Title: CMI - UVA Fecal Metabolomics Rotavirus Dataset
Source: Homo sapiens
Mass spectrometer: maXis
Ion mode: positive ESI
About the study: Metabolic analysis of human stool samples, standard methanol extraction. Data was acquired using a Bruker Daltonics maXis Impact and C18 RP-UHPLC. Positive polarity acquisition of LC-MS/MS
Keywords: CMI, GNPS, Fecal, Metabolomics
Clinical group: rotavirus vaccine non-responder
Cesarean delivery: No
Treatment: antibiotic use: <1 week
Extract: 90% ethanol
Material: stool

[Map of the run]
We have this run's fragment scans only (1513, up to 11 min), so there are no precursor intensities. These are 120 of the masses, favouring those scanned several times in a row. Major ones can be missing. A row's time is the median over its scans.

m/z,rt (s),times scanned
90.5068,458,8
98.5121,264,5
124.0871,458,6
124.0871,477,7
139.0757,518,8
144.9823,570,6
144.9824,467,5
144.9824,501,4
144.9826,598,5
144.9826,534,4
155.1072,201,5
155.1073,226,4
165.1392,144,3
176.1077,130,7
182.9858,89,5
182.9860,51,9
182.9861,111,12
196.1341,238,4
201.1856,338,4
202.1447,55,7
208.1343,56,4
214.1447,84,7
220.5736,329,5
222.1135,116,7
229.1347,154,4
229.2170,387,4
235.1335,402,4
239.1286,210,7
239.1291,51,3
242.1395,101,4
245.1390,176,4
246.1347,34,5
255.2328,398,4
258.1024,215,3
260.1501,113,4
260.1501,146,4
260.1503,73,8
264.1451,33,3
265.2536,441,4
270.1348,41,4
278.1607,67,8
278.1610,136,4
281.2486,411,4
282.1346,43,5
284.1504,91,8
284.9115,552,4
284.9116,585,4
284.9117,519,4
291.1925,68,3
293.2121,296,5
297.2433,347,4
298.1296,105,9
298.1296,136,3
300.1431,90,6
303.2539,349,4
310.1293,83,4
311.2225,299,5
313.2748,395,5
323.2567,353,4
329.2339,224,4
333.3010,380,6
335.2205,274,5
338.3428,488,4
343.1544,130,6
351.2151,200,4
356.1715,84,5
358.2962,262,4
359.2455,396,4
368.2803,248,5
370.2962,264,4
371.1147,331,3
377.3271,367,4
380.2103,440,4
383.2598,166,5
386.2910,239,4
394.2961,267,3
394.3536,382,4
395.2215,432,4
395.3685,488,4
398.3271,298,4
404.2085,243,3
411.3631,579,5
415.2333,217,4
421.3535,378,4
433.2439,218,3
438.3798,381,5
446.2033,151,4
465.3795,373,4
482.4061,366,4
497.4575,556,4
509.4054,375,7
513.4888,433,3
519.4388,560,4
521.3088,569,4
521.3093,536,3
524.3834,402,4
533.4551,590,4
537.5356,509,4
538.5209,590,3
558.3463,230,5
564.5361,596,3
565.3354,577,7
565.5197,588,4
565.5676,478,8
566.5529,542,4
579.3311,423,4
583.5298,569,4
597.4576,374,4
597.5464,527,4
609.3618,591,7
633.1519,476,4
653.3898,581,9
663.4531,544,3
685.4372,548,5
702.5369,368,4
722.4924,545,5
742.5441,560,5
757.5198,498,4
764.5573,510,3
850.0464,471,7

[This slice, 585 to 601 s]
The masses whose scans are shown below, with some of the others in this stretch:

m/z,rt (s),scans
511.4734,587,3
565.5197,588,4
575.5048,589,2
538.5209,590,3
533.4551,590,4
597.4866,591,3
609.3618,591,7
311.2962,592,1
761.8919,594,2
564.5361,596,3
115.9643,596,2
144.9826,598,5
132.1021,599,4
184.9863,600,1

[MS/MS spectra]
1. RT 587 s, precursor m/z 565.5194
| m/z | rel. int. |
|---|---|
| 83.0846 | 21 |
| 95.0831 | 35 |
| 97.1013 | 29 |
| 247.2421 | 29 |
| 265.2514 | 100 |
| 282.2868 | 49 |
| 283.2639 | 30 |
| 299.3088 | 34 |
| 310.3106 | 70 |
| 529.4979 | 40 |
Tentative composition C36H69O4+.

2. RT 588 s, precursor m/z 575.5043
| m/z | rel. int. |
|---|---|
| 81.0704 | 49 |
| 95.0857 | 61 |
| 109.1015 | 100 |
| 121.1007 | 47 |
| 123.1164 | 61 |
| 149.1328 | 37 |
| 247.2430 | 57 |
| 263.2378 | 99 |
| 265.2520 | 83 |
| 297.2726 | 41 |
Tentative composition C37H67O4+. Estimated probability 0.58.
Peak assignments: m/z 81.0704 C6H9+; m/z 95.0857 C7H11+; m/z 109.1015 C8H13+; m/z 121.1007 C9H13+; m/z 123.1164 C9H15+; m/z 149.1328 C11H17+; m/z 247.2430 C18H31+; m/z 263.2378 C18H31O+

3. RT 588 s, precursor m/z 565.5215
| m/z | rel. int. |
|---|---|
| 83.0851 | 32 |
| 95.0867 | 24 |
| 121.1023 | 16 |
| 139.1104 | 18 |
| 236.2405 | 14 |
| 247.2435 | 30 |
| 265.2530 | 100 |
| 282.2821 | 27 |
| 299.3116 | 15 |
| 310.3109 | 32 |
Tentative composition C36H69O4+.

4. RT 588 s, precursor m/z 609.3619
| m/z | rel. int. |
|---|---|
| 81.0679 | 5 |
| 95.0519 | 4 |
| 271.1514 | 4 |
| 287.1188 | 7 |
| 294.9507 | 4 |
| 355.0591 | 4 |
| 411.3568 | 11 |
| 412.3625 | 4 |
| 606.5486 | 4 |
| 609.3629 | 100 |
No confident formula. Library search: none.

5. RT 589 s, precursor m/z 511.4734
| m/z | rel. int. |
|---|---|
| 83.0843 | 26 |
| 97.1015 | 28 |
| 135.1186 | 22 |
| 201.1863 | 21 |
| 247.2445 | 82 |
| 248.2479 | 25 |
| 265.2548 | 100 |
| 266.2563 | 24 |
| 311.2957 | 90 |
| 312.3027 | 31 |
Tentative composition C32H63O4+. A better scan would help confirm this.

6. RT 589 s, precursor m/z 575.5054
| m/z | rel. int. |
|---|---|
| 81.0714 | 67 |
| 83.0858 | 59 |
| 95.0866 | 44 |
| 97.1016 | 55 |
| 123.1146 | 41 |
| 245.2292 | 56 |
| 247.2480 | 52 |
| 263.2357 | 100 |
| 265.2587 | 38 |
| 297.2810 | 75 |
Tentative composition C37H67O4+.

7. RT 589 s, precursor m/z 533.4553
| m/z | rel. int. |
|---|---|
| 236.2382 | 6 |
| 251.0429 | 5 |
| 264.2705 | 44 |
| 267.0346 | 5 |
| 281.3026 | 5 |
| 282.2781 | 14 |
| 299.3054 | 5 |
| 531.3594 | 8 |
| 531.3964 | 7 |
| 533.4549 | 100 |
Tentative composition C29H61N2O6+. A better scan would help confirm this.

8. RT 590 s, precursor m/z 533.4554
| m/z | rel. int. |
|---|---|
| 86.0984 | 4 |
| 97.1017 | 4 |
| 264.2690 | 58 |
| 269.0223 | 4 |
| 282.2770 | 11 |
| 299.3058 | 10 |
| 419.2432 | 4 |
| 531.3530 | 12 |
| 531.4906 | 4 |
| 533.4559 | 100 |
Tentatively CCCCCCCCCCCCCCC(O)C(O)C(CO)NC(=O)CCCCCCCCC(=O)OC or a related isomer (C29H57NO6, [M+NH4]+). A better scan would help confirm this. Estimated probability 0.64.
Peak assignments: m/z 97.1017 C7H13+; m/z 264.2690 C18H34N+; m/z 299.3058 C18H39N2O+; m/z 533.4559 C29H61N2O6+ precursor

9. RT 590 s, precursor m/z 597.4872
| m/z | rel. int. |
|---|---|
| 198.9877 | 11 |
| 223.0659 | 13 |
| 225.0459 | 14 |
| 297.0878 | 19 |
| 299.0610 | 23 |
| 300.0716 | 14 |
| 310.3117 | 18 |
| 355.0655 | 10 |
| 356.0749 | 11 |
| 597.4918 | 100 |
No confident formula. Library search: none.

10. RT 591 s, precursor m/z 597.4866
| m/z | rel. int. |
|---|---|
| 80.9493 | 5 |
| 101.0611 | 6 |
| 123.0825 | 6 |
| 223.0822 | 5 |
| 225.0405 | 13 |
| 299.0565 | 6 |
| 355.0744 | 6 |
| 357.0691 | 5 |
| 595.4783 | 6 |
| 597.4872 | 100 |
Tentative composition C37H66NaO4+. This ion alone may not settle the call.

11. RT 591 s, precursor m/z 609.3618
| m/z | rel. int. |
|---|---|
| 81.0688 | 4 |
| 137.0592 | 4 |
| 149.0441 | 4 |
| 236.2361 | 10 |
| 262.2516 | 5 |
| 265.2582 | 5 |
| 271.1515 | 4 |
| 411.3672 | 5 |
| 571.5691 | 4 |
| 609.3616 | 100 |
No confident formula. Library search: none.

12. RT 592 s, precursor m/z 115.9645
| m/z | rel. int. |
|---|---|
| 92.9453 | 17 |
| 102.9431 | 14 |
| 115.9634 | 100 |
Reads as inorganic or metal-containing ion. A better scan would help confirm this. Estimated probability 0.78.

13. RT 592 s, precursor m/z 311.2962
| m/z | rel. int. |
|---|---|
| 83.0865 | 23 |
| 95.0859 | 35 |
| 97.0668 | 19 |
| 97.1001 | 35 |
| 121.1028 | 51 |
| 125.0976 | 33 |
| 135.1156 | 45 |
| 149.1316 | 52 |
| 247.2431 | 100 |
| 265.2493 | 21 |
C20H39O2+; most likely C20H38O2 as [M+H]+. No structure assigned.

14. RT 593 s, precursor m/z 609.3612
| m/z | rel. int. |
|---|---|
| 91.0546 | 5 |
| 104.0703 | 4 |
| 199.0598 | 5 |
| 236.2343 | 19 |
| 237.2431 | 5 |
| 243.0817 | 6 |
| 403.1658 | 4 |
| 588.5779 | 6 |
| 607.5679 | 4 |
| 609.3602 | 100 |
Small ions: 104.0703 C4H10NO2+, 91.0546 C7H7+. No confident formula. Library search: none.

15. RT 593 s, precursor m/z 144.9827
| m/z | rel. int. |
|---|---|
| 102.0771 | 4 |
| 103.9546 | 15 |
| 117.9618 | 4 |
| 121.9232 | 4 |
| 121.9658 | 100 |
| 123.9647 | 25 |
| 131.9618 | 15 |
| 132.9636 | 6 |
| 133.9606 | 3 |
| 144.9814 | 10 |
Reads as inorganic or metal-containing ion. Estimated probability 0.80.

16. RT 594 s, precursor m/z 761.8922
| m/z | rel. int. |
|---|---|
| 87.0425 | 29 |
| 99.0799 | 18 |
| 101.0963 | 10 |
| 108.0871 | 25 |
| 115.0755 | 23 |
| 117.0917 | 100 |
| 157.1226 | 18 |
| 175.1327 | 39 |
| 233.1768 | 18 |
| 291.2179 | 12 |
Small ions: 157.1226 C9H17O2+, 117.0917 C6H13O2+, 115.0755 C6H11O2+, 101.0963 C6H13O+. No confident formula. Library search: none.

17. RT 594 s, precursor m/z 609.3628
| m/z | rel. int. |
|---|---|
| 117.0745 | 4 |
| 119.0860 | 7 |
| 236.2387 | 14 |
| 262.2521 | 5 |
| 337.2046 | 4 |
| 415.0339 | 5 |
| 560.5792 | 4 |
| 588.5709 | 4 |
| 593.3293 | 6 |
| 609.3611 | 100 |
Small ions: 119.0860 C9H11+. No confident formula. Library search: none.

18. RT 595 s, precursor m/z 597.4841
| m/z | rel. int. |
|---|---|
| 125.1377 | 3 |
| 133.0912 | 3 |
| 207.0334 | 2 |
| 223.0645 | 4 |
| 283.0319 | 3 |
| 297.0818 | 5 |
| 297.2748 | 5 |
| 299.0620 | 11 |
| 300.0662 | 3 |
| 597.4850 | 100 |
No confident formula. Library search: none.

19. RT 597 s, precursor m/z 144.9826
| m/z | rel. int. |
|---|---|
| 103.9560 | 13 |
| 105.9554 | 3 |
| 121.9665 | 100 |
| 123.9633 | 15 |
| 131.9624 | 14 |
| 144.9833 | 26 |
Reads as inorganic or metal-containing ion. Estimated probability 0.80.

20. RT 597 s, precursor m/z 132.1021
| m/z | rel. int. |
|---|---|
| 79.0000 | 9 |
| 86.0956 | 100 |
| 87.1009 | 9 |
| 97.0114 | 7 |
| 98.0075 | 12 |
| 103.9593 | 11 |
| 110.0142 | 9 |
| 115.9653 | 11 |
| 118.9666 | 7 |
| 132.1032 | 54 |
C6H14NO2+; most likely C6H13NO2 as [M+H]+. No structure assigned. Estimated probability 0.81. Likely class: Carboxylic acids and derivatives. A better scan would help confirm this.
Peak assignments: m/z 86.0956 C5H12N+; m/z 132.1032 C6H14NO2+ precursor
Structure candidates for C6H13NO2 [M+H]+, most likely first: Leucine, CC(C)CC(N)C(=O)O 0.08; Isoleucine, CCC(C)C(N)C(=O)O 0.03; none of these 0.89

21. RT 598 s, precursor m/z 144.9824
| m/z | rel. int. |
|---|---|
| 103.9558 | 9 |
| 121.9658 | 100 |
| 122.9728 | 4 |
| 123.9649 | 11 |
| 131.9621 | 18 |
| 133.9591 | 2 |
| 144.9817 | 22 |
Reads as inorganic or metal-containing ion. Estimated probability 0.80.

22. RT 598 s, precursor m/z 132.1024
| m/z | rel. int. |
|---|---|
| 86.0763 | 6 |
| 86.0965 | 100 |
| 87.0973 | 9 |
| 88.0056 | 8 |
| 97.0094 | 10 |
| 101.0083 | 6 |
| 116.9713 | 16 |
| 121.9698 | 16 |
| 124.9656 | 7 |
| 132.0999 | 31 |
C6H14NO2+; most likely C6H13NO2 as [M+H]+. No structure assigned. Estimated probability 0.75. Likely class: Carboxylic acids and derivatives. A better scan would help confirm this.
Peak assignments: m/z 86.0965 C5H12N+
Structure candidates for C6H13NO2 [M+H]+, most likely first: Leucine, CC(C)CC(N)C(=O)O 0.09; Isoleucine, CCC(C)C(N)C(=O)O 0.04; none of these 0.87

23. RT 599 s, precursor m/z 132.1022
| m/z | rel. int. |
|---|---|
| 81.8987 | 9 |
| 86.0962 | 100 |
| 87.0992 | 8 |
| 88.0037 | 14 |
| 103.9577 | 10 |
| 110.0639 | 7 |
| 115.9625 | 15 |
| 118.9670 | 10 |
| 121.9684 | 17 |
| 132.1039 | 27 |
Tentatively Leucine, CC(C)CC(N)C(=O)O or a related isomer (C6H13NO2, [M+H]+). Estimated probability 0.66.
Peak assignments: m/z 86.0962 C5H12N+

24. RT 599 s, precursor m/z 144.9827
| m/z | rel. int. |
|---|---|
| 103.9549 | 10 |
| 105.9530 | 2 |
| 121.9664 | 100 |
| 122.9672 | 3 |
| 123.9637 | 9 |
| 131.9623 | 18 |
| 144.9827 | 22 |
Reads as inorganic or metal-containing ion. A better scan would help confirm this. Estimated probability 0.70.

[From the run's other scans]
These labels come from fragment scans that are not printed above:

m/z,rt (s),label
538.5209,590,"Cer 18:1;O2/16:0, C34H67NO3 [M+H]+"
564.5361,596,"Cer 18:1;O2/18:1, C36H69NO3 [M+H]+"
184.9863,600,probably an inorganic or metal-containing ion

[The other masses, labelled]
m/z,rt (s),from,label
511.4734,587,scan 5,tentatively C32H63O4+
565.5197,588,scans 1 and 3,tentatively C36H69O4+
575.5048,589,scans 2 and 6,tentatively C37H67O4+
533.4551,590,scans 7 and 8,"tentatively CCCCCCCCCCCCCCC(O)C(O)C(CO)NC(=O)CCCCCCCCC(=O)OC or an isomer, C29H57NO6 [M+NH4]+"
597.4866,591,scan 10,tentatively C37H66NaO4+
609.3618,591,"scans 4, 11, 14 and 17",unassigned
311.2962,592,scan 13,probably C20H38O2 [M+H]+
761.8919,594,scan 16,unassigned
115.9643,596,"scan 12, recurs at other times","probably an inorganic or metal-containing ion (perhaps background, or a peak's tail)"
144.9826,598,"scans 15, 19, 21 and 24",probably an inorganic or metal-containing ion
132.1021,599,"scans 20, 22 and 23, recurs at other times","tentatively Leucine or an isomer, C6H13NO2 [M+H]+ (perhaps background, or a peak's tail)"